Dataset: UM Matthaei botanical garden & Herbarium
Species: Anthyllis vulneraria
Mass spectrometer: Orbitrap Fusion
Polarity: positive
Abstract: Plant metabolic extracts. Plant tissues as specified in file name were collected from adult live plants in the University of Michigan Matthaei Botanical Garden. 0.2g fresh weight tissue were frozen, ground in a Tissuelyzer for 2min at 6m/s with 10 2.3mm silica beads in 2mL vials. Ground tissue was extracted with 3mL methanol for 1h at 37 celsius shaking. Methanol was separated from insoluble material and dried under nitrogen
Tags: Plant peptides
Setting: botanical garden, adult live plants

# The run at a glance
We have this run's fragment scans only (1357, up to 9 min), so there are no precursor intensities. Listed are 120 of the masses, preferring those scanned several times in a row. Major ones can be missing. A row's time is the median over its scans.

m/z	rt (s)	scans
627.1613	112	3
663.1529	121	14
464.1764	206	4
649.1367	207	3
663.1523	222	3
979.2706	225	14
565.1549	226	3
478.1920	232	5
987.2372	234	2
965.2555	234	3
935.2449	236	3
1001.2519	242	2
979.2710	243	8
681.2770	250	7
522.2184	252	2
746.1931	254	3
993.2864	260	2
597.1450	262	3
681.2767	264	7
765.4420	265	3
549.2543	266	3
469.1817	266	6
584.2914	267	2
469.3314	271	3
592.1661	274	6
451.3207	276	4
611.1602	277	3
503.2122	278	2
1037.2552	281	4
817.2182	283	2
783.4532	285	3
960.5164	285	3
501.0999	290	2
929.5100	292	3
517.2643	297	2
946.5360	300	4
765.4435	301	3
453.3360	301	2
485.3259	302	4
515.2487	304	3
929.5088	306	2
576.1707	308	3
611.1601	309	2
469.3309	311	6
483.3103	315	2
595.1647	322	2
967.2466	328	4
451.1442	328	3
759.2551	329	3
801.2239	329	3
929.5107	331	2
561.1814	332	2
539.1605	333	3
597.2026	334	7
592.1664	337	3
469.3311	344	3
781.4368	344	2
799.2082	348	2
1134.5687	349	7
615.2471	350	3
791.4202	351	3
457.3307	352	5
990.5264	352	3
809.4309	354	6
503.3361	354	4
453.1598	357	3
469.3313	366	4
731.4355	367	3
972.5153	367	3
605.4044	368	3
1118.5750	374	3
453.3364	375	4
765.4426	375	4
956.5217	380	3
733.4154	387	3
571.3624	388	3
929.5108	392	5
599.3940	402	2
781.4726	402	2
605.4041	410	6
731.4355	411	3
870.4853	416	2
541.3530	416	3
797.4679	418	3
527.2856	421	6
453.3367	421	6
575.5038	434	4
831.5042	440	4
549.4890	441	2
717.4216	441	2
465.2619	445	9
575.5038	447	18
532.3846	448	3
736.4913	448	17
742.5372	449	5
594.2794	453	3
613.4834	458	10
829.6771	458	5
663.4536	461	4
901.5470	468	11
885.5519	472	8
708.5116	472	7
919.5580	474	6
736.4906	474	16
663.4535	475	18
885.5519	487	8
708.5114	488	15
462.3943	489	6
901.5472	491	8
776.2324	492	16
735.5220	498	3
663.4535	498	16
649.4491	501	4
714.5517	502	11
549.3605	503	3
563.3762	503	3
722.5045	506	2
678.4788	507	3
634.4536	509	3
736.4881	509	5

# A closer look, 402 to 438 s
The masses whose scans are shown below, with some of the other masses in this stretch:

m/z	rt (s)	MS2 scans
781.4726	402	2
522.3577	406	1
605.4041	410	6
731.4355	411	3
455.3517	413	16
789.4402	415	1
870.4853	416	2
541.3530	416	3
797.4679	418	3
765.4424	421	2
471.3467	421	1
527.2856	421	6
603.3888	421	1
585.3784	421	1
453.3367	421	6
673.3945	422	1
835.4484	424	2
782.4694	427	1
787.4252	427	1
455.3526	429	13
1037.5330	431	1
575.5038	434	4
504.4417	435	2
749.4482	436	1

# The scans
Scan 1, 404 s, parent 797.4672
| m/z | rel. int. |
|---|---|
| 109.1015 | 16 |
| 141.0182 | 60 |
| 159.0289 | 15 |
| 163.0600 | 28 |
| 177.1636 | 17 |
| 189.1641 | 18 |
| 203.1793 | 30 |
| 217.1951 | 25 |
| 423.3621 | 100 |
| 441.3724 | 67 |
Tentatively Soyasaponin III, CC1(C)CC(O)C2(C)CCC3(C)C(=CCC4C5(C)CCC(OC6OC(C(=O)O)C(O)C(O)C6OC6OC(CO)C(O)C(O)C6O)C(C)(CO)C5CCC43C)C2C1 or a related isomer (C42H68O14, [M+H]+).
Peak assignments: 441.3724 C30H49O2+; 423.3621 C30H47O+; 217.1951 C16H25+; 203.1793 C15H23+; 189.1641 C14H21+; 177.1636 C13H21+; 163.0600 C6H11O5+; 159.0289 C6H7O5+; 141.0182 C6H5O4+; 109.1015 C8H13+
Chance of each structure for C42H68O14 [M+H]+: Soyasaponin III, CC1(C)CC(O)C2(C)CCC3(C)C(=CCC4C5(C)CCC(OC6OC(C(=O)O)C(O)C(O)C6OC6OC(CO)C(O)C(O)C6O)C(C)(CO)C5CCC43C)C2C1 (0.29); something else (0.71)

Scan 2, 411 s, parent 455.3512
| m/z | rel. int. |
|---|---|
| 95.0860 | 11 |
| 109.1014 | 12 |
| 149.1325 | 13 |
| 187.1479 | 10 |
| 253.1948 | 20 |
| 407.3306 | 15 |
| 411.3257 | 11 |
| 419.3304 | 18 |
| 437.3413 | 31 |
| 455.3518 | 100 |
The ion is C30H47O3+.
Peak assignments: 455.3518 C30H47O3+ precursor; 437.3413 C30H45O2+ loss of H2O; 419.3304 C30H43O+ loss of 2 H2O; 411.3257 C28H43O2+ loss of C2H4O; 407.3306 C29H43O+ loss of CH4O2; 253.1948 C19H25+; 187.1479 C14H19+; 149.1325 C11H17+; 109.1014 C8H13+; 95.0860 C7H11+

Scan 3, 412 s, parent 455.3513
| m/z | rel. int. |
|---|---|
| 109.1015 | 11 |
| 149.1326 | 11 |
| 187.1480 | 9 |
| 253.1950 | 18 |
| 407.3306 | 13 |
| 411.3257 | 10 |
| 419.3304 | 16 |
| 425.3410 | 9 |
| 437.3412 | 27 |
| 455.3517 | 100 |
The ion is C30H47O3+.
Peak assignments: 455.3517 C30H47O3+ precursor; 437.3412 C30H45O2+ loss of H2O; 425.3410 C29H45O2+ loss of CH2O; 419.3304 C30H43O+ loss of 2 H2O; 411.3257 C28H43O2+ loss of C2H4O; 407.3306 C29H43O+ loss of CH4O2; 253.1950 C19H25+; 187.1480 C14H19+; 149.1326 C11H17+; 109.1015 C8H13+

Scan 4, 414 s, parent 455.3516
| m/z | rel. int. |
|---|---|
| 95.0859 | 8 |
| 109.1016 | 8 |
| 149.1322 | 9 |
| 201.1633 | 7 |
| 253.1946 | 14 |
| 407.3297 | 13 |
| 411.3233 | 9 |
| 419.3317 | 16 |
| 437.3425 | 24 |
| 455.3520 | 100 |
The ion is C30H47O3+.
Peak assignments: 455.3520 C30H47O3+ precursor; 437.3425 C30H45O2+ loss of H2O; 419.3317 C30H43O+ loss of 2 H2O; 407.3297 C29H43O+ loss of CH4O2; 253.1946 C19H25+; 201.1633 C15H21+; 149.1322 C11H17+; 109.1016 C8H13+; 95.0859 C7H11+

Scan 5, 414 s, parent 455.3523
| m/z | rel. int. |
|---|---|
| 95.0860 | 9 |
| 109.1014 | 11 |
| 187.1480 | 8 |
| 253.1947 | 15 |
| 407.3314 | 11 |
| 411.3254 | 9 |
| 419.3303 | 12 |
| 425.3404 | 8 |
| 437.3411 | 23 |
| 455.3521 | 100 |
The ion is C30H47O3+.
Peak assignments: 455.3521 C30H47O3+ precursor; 437.3411 C30H45O2+ loss of H2O; 425.3404 C29H45O2+ loss of CH2O; 419.3303 C30H43O+ loss of 2 H2O; 411.3254 C28H43O2+ loss of C2H4O; 407.3314 C29H43O+ loss of CH4O2; 253.1947 C19H25+; 187.1480 C14H19+; 109.1014 C8H13+; 95.0860 C7H11+

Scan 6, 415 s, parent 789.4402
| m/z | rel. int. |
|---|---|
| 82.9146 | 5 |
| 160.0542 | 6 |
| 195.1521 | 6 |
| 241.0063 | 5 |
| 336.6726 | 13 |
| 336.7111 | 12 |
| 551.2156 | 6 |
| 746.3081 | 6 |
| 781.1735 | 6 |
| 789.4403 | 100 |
The ion is C41H66NaO13+. This scan alone may not settle the call.

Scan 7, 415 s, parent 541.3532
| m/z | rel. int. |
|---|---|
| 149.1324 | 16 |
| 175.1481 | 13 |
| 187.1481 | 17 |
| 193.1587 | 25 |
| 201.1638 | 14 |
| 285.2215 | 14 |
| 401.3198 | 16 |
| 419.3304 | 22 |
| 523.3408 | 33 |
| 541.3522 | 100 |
Tentative composition C33H49O6+.
Peak assignments: 541.3522 C33H49O6+ precursor; 523.3408 C33H47O5+ loss of H2O; 419.3304 C30H43O+; 401.3198 C30H41+; 285.2215 C20H29O+; 201.1638 C15H21+; 193.1587 C13H21O+; 187.1481 C14H19+; 175.1481 C13H19+; 149.1324 C11H17+

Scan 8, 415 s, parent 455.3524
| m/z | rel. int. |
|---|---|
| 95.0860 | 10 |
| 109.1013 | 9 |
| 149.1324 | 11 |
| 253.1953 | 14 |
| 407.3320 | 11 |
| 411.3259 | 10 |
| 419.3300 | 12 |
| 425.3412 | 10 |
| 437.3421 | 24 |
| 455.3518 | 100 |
The ion is C30H47O3+.
Peak assignments: 455.3518 C30H47O3+ precursor; 437.3421 C30H45O2+ loss of H2O; 425.3412 C29H45O2+ loss of CH2O; 419.3300 C30H43O+ loss of 2 H2O; 411.3259 C28H43O2+ loss of C2H4O; 407.3320 C29H43O+ loss of CH4O2; 253.1953 C19H25+; 149.1324 C11H17+; 109.1013 C8H13+; 95.0860 C7H11+

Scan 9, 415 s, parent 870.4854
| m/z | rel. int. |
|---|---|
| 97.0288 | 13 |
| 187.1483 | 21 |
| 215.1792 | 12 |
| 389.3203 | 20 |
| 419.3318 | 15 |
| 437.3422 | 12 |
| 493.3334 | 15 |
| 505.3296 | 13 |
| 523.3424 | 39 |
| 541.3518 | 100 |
C44H72NO16+; most likely C44H68O16 as [M+NH4]+. No structure assigned.
Peak assignments: 541.3518 C33H49O6+; 523.3424 C33H47O5+; 493.3334 C32H45O4+; 437.3422 C30H45O2+; 419.3318 C30H43O+; 389.3203 C29H41+; 215.1792 C16H23+; 187.1483 C14H19+; 97.0288 C5H5O2+

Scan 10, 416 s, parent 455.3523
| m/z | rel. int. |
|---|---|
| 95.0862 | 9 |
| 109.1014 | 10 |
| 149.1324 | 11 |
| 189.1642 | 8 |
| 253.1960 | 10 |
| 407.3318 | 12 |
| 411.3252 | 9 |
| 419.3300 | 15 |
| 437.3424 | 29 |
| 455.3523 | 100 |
The ion is C30H47O3+.
Peak assignments: 455.3523 C30H47O3+ precursor; 437.3424 C30H45O2+ loss of H2O; 419.3300 C30H43O+ loss of 2 H2O; 411.3252 C28H43O2+ loss of C2H4O; 407.3318 C29H43O+ loss of CH4O2; 253.1960 C19H25+; 189.1642 C14H21+; 149.1324 C11H17+; 109.1014 C8H13+; 95.0862 C7H11+

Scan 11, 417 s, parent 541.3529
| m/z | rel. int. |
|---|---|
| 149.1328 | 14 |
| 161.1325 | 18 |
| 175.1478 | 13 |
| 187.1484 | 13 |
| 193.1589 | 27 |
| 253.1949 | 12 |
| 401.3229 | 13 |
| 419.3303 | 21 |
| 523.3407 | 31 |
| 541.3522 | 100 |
Tentative composition C33H49O6+.
Peak assignments: 541.3522 C33H49O6+ precursor; 523.3407 C33H47O5+ loss of H2O; 419.3303 C30H43O+; 401.3229 C30H41+; 253.1949 C19H25+; 193.1589 C13H21O+; 187.1484 C14H19+; 175.1478 C13H19+; 161.1325 C12H17+; 149.1328 C11H17+

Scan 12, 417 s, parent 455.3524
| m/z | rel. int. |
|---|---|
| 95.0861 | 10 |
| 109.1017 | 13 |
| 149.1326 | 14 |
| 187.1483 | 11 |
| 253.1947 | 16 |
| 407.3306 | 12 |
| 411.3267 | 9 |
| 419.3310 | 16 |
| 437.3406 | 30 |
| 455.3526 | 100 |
The ion is C30H47O3+.
Peak assignments: 455.3526 C30H47O3+ precursor; 437.3406 C30H45O2+ loss of H2O; 419.3310 C30H43O+ loss of 2 H2O; 411.3267 C28H43O2+ loss of C2H4O; 407.3306 C29H43O+ loss of CH4O2; 253.1947 C19H25+; 187.1483 C14H19+; 149.1326 C11H17+; 109.1017 C8H13+; 95.0861 C7H11+

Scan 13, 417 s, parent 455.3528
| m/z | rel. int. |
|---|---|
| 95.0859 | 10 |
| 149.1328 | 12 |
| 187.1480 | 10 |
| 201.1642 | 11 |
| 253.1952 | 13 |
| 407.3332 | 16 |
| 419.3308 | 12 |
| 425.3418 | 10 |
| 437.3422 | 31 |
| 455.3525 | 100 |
The ion is C30H47O3+.
Peak assignments: 455.3525 C30H47O3+ precursor; 437.3422 C30H45O2+ loss of H2O; 425.3418 C29H45O2+ loss of CH2O; 419.3308 C30H43O+ loss of 2 H2O; 407.3332 C29H43O+ loss of CH4O2; 253.1952 C19H25+; 201.1642 C15H21+; 187.1480 C14H19+; 149.1328 C11H17+; 95.0859 C7H11+

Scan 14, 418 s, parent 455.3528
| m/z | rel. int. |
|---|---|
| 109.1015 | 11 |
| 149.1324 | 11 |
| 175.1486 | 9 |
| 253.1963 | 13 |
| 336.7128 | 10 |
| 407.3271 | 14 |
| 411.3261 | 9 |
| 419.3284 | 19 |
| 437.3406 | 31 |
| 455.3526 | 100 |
The ion is C30H47O3+.
Peak assignments: 455.3526 C30H47O3+ precursor; 437.3406 C30H45O2+ loss of H2O; 411.3261 C28H43O2+ loss of C2H4O; 253.1963 C19H25+; 175.1486 C13H19+; 149.1324 C11H17+; 109.1015 C8H13+

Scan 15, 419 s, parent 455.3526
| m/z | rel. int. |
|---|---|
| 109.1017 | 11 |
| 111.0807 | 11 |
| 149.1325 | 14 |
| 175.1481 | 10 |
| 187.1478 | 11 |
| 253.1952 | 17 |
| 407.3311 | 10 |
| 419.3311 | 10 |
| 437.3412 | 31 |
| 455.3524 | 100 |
The ion is C30H47O3+.
Peak assignments: 455.3524 C30H47O3+ precursor; 437.3412 C30H45O2+ loss of H2O; 419.3311 C30H43O+ loss of 2 H2O; 407.3311 C29H43O+ loss of CH4O2; 253.1952 C19H25+; 187.1478 C14H19+; 175.1481 C13H19+; 149.1325 C11H17+; 111.0807 C7H11O+; 109.1017 C8H13+

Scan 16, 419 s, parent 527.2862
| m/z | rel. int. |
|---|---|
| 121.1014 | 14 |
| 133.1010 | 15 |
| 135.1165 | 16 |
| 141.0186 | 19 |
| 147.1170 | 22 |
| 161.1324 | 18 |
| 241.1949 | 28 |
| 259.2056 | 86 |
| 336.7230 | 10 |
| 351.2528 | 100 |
The ion is C27H43O10+.
Peak assignments: 351.2528 C21H35O4+; 259.2056 C18H27O+; 241.1949 C18H25+; 161.1324 C12H17+; 147.1170 C11H15+; 141.0186 C6H5O4+; 135.1165 C10H15+; 133.1010 C10H13+; 121.1014 C9H13+

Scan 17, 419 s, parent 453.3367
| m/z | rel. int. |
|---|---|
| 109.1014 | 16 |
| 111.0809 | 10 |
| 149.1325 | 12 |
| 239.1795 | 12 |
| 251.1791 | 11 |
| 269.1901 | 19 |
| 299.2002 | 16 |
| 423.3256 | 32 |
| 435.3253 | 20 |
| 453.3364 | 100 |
The ion is C30H45O3+.
Peak assignments: 453.3364 C30H45O3+ precursor; 435.3253 C30H43O2+ loss of H2O; 423.3256 C29H43O2+ loss of CH2O; 299.2002 C20H27O2+; 269.1901 C19H25O+; 251.1791 C19H23+; 239.1795 C18H23+; 149.1325 C11H17+; 111.0809 C7H11O+; 109.1014 C8H13+

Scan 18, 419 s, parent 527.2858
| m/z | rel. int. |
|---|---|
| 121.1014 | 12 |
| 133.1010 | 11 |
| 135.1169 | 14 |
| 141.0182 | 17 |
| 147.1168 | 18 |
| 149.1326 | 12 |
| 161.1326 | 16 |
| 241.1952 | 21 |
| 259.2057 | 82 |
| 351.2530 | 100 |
The ion is C27H43O10+.
Peak assignments: 351.2530 C21H35O4+; 259.2057 C18H27O+; 241.1952 C18H25+; 161.1326 C12H17+; 149.1326 C11H17+; 147.1168 C11H15+; 141.0182 C6H5O4+; 135.1169 C10H15+; 133.1010 C10H13+; 121.1014 C9H13+

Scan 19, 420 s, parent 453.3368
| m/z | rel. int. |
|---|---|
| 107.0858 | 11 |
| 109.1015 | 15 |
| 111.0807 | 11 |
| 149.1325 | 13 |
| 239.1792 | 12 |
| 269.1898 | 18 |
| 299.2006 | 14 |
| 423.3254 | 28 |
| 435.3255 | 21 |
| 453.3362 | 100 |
The ion is C30H45O3+.
Peak assignments: 453.3362 C30H45O3+ precursor; 435.3255 C30H43O2+ loss of H2O; 423.3254 C29H43O2+ loss of CH2O; 299.2006 C20H27O2+; 269.1898 C19H25O+; 239.1792 C18H23+; 149.1325 C11H17+; 111.0807 C7H11O+; 109.1015 C8H13+; 107.0858 C8H11+

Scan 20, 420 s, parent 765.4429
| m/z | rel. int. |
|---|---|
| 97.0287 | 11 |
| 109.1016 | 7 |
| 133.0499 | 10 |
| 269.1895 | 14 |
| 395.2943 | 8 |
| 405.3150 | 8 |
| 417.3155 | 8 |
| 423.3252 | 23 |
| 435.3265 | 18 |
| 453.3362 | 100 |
The ion is C41H65O13+.
Peak assignments: 453.3362 C30H45O3+; 435.3265 C30H43O2+; 423.3252 C29H43O2+; 417.3155 C30H41O+; 405.3150 C29H41O+; 395.2943 C27H39O2+; 269.1895 C19H25O+; 133.0499 C5H9O4+; 109.1016 C8H13+; 97.0287 C5H5O2+

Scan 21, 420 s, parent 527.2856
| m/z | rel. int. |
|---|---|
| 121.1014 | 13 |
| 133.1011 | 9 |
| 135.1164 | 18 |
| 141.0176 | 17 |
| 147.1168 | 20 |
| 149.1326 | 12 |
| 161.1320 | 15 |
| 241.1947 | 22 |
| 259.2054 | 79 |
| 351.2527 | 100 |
The ion is C27H43O10+.
Peak assignments: 351.2527 C21H35O4+; 259.2054 C18H27O+; 241.1947 C18H25+; 161.1320 C12H17+; 149.1326 C11H17+; 147.1168 C11H15+; 141.0176 C6H5O4+; 135.1164 C10H15+; 133.1011 C10H13+; 121.1014 C9H13+

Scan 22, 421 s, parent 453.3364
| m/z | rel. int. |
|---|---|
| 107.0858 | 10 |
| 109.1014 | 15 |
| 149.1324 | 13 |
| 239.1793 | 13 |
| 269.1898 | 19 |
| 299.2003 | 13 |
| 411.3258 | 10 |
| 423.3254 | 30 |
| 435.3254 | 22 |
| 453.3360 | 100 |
The ion is C30H45O3+.
Peak assignments: 453.3360 C30H45O3+ precursor; 435.3254 C30H43O2+ loss of H2O; 423.3254 C29H43O2+ loss of CH2O; 411.3258 C28H43O2+ loss of C2H2O; 299.2003 C20H27O2+; 269.1898 C19H25O+; 239.1793 C18H23+; 149.1324 C11H17+; 109.1014 C8H13+; 107.0858 C8H11+

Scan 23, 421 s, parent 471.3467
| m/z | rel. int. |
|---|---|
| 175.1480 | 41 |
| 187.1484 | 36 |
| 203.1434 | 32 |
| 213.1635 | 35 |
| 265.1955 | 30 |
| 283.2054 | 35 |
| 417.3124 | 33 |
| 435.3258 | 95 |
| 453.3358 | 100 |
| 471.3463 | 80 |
The ion is C30H47O4+.
Peak assignments: 471.3463 C30H47O4+ precursor; 453.3358 C30H45O3+ loss of H2O; 435.3258 C30H43O2+ loss of 2 H2O; 283.2054 C20H27O+; 265.1955 C20H25+; 213.1635 C16H21+; 203.1434 C14H19O+; 187.1484 C14H19+; 175.1480 C13H19+

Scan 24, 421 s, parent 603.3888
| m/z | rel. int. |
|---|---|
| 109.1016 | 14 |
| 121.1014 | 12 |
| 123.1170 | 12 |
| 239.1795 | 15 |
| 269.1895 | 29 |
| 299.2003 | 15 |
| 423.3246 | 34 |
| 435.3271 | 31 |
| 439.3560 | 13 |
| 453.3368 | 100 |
The ion is C35H55O8+.
Peak assignments: 453.3368 C30H45O3+; 439.3560 C30H47O2+; 435.3271 C30H43O2+; 423.3246 C29H43O2+; 299.2003 C20H27O2+; 269.1895 C19H25O+; 239.1795 C18H23+; 123.1170 C9H15+; 121.1014 C9H13+; 109.1016 C8H13+

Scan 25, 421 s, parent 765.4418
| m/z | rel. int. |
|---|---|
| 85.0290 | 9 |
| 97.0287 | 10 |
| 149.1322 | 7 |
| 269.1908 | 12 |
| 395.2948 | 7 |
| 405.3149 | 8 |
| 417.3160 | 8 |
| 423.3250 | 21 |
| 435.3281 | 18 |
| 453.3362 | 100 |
The ion is C41H65O13+.
Peak assignments: 453.3362 C30H45O3+; 435.3281 C30H43O2+; 423.3250 C29H43O2+; 417.3160 C30H41O+; 405.3149 C29H41O+; 395.2948 C27H39O2+; 269.1908 C19H25O+; 149.1322 C11H17+; 97.0287 C5H5O2+; 85.0290 C4H5O2+

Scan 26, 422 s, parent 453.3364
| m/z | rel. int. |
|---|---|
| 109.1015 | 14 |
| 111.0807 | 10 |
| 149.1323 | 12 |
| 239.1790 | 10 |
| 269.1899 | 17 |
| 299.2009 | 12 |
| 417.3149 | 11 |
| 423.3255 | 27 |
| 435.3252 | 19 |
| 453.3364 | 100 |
The ion is C30H45O3+.
Peak assignments: 453.3364 C30H45O3+ precursor; 435.3252 C30H43O2+ loss of H2O; 423.3255 C29H43O2+ loss of CH2O; 417.3149 C30H41O+ loss of 2 H2O; 299.2009 C20H27O2+; 269.1899 C19H25O+; 239.1790 C18H23+; 149.1323 C11H17+; 111.0807 C7H11O+; 109.1015 C8H13+

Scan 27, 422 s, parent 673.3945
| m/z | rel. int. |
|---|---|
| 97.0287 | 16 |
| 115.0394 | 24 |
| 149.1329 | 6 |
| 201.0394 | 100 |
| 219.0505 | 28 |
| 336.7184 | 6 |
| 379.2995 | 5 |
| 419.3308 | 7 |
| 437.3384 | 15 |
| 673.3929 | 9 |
Tentative composition C38H57O10+.
Peak assignments: 673.3929 C38H57O10+ precursor; 419.3308 C30H43O+; 379.2995 C27H39O+; 219.0505 C8H11O7+; 201.0394 C8H9O6+; 149.1329 C11H17+; 115.0394 C5H7O3+; 97.0287 C5H5O2+

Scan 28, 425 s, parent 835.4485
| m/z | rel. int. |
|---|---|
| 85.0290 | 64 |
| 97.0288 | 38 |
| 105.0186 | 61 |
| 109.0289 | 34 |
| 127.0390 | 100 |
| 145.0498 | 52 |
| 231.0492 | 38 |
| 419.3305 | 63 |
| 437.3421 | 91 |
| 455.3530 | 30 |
Tentative composition C44H67O15+. Another ion of the same compound would help confirm this.
Peak assignments: 455.3530 C30H47O3+; 437.3421 C30H45O2+; 419.3305 C30H43O+; 127.0390 C6H7O3+; 109.0289 C6H5O2+; 105.0186 C3H5O4+; 97.0288 C5H5O2+; 85.0290 C4H5O2+

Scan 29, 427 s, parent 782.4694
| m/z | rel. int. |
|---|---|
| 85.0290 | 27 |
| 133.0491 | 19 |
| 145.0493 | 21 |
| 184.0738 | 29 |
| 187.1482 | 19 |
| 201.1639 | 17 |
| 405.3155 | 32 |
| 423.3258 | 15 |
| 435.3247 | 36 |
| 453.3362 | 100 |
C41H68NO13+; most likely C41H64O13 as [M+NH4]+. No structure assigned.
Peak assignments: 453.3362 C30H45O3+; 435.3247 C30H43O2+; 423.3258 C29H43O2+; 405.3155 C29H41O+; 201.1639 C15H21+; 187.1482 C14H19+; 133.0491 C5H9O4+; 85.0290 C4H5O2+

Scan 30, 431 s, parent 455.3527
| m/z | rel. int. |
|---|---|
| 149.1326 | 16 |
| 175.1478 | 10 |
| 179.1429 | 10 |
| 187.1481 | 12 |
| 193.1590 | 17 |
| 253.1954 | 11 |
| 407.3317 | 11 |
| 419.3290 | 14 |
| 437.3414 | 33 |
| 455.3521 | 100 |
The ion is C30H47O3+.
Peak assignments: 455.3521 C30H47O3+ precursor; 437.3414 C30H45O2+ loss of H2O; 407.3317 C29H43O+ loss of CH4O2; 253.1954 C19H25+; 193.1590 C13H21O+; 187.1481 C14H19+; 179.1429 C12H19O+; 175.1478 C13H19+; 149.1326 C11H17+

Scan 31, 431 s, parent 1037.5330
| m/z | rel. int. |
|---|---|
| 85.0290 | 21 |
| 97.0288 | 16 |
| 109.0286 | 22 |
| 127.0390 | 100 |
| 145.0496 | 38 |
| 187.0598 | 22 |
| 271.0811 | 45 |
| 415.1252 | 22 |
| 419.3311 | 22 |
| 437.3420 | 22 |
Tentative composition C53H81O20+.
Peak assignments: 437.3420 C30H45O2+; 419.3311 C30H43O+; 415.1252 C18H23O11+; 271.0811 C12H15O7+; 187.0598 C8H11O5+; 127.0390 C6H7O3+; 109.0286 C6H5O2+; 97.0288 C5H5O2+; 85.0290 C4H5O2+

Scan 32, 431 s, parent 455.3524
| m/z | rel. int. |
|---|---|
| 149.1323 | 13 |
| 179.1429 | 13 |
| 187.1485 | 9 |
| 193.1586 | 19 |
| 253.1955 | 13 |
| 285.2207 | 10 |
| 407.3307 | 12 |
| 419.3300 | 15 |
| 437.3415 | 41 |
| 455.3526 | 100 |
The ion is C30H47O3+.
Peak assignments: 455.3526 C30H47O3+ precursor; 437.3415 C30H45O2+ loss of H2O; 419.3300 C30H43O+ loss of 2 H2O; 407.3307 C29H43O+ loss of CH4O2; 285.2207 C20H29O+; 253.1955 C19H25+; 193.1586 C13H21O+; 187.1485 C14H19+; 179.1429 C12H19O+; 149.1323 C11H17+

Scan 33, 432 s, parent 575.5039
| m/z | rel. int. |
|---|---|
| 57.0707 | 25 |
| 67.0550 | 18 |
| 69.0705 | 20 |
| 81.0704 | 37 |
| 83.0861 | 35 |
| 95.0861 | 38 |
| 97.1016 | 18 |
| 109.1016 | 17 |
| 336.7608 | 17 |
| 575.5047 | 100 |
C37H67O4+; most likely C37H68O5 as [M+H-H2O]+. No structure assigned.
Peak assignments: 575.5047 C37H67O4+ precursor; 109.1016 C8H13+; 97.1016 C7H13+; 95.0861 C7H11+; 83.0861 C6H11+; 81.0704 C6H9+; 69.0705 C5H9+; 67.0550 C5H7+; 57.0707 C4H9+

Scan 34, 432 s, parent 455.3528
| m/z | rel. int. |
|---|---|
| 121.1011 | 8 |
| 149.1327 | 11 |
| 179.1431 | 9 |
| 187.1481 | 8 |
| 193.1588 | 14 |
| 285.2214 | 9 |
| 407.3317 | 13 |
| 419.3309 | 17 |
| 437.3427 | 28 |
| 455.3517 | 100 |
The ion is C30H47O3+.
Peak assignments: 455.3517 C30H47O3+ precursor; 437.3427 C30H45O2+ loss of H2O; 419.3309 C30H43O+ loss of 2 H2O; 407.3317 C29H43O+ loss of CH4O2; 285.2214 C20H29O+; 193.1588 C13H21O+; 187.1481 C14H19+; 179.1431 C12H19O+; 149.1327 C11H17+; 121.1011 C9H13+

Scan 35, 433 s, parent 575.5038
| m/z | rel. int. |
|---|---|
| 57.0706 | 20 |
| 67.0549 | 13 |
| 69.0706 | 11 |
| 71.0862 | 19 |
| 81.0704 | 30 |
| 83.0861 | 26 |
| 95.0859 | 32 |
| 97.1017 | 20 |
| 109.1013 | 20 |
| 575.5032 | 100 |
C37H67O4+; most likely C37H68O5 as [M+H-H2O]+. No structure assigned.
Peak assignments: 575.5032 C37H67O4+ precursor; 109.1013 C8H13+; 97.1017 C7H13+; 95.0859 C7H11+; 83.0861 C6H11+; 81.0704 C6H9+; 71.0862 C5H11+; 69.0706 C5H9+; 67.0549 C5H7+; 57.0706 C4H9+

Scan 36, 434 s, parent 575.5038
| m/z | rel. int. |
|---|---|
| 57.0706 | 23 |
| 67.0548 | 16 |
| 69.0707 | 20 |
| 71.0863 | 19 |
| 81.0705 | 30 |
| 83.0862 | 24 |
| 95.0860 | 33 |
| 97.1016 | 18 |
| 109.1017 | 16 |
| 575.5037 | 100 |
C37H67O4+; most likely C37H68O5 as [M+H-H2O]+. No structure assigned.
Peak assignments: 575.5037 C37H67O4+ precursor; 109.1017 C8H13+; 97.1016 C7H13+; 95.0860 C7H11+; 83.0862 C6H11+; 81.0705 C6H9+; 71.0863 C5H11+; 69.0707 C5H9+; 67.0548 C5H7+; 57.0706 C4H9+

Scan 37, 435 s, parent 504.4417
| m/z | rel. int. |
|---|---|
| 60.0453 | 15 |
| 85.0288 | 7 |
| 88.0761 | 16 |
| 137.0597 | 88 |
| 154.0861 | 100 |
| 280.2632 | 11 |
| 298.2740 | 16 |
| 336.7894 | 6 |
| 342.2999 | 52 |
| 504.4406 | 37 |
The ion is C32H58NO3+.
Peak assignments: 504.4406 C32H58NO3+ precursor; 342.2999 C20H40NO3+; 298.2740 C18H36NO2+; 280.2632 C18H34NO+; 154.0861 C8H12NO2+; 137.0597 C8H9O2+; 88.0761 C4H10NO+; 85.0288 C4H5O2+; 60.0453 C2H6NO+

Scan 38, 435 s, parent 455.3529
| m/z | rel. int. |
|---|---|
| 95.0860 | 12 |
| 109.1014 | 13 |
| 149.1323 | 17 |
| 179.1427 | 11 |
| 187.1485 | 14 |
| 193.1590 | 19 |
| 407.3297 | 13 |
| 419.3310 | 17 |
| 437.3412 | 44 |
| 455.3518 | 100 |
The ion is C30H47O3+.
Peak assignments: 455.3518 C30H47O3+ precursor; 437.3412 C30H45O2+ loss of H2O; 419.3310 C30H43O+ loss of 2 H2O; 407.3297 C29H43O+ loss of CH4O2; 193.1590 C13H21O+; 187.1485 C14H19+; 179.1427 C12H19O+; 149.1323 C11H17+; 109.1014 C8H13+; 95.0860 C7H11+

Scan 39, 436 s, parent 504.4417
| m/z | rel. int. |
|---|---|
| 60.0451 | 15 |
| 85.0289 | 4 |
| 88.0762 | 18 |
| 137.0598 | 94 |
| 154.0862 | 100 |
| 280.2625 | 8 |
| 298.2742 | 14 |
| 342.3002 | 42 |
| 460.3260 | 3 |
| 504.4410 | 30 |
The ion is C32H58NO3+.
Peak assignments: 504.4410 C32H58NO3+ precursor; 342.3002 C20H40NO3+; 298.2742 C18H36NO2+; 154.0862 C8H12NO2+; 137.0598 C8H9O2+; 88.0762 C4H10NO+; 85.0289 C4H5O2+; 60.0451 C2H6NO+

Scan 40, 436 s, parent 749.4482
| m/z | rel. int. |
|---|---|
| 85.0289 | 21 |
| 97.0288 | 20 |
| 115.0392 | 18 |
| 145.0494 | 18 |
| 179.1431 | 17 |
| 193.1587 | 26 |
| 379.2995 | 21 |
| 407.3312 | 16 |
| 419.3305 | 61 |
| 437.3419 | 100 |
The ion is C41H65O12+. Class: Prenol lipids.
Peak assignments: 437.3419 C30H45O2+; 419.3305 C30H43O+; 407.3312 C29H43O+; 379.2995 C27H39O+; 193.1587 C13H21O+; 179.1431 C12H19O+; 115.0392 C5H7O3+; 97.0288 C5H5O2+; 85.0289 C4H5O2+

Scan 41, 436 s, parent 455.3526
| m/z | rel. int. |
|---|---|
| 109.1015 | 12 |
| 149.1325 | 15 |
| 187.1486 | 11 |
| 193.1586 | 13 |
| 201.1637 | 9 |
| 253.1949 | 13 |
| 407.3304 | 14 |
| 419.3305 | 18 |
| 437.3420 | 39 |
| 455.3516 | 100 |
The ion is C30H47O3+.
Peak assignments: 455.3516 C30H47O3+ precursor; 437.3420 C30H45O2+ loss of H2O; 419.3305 C30H43O+ loss of 2 H2O; 407.3304 C29H43O+ loss of CH4O2; 253.1949 C19H25+; 201.1637 C15H21+; 193.1586 C13H21O+; 187.1486 C14H19+; 149.1325 C11H17+; 109.1015 C8H13+

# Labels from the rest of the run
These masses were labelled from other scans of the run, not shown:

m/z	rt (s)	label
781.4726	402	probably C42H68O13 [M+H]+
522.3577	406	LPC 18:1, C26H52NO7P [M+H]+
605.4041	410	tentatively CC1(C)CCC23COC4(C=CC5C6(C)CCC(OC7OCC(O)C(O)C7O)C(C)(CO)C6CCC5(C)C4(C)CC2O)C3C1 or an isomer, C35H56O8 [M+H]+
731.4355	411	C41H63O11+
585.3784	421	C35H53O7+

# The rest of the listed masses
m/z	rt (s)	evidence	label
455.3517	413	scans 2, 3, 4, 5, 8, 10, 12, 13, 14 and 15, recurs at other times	C30H47O3+ (perhaps background, or a peak's tail)
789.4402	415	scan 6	probably C41H66NaO13+
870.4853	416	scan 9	probably C44H68O16 [M+NH4]+
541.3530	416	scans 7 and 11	tentatively C33H49O6+
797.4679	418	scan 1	tentatively Soyasaponin III or an isomer, C42H68O14 [M+H]+
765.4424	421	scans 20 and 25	C41H65O13+
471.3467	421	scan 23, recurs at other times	C30H47O4+ (perhaps background, or a peak's tail)
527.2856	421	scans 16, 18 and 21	C27H43O10+
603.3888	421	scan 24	C35H55O8+
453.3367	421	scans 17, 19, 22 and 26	C30H45O3+
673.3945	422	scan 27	tentatively C38H57O10+
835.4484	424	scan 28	tentatively C44H67O15+
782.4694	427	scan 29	probably C41H64O13 [M+NH4]+
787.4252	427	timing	probably [M+Na]+ of the molecule that gives 782.4694 (C41H64O13)
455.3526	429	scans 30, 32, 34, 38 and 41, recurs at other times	C30H47O3+ (perhaps background, or a peak's tail)
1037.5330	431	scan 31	tentatively C53H81O20+
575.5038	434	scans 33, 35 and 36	probably C37H68O5 [M+H-H2O]+
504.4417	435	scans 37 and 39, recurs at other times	C32H58NO3+ (perhaps background, or a peak's tail)
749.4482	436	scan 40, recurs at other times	C41H65O12+ (perhaps background, or a peak's tail)

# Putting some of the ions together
- At 427 s, 2 masses probably come from one molecule, C41H64O13: 782.4694 [M+NH4]+ and 787.4252 [M+Na]+.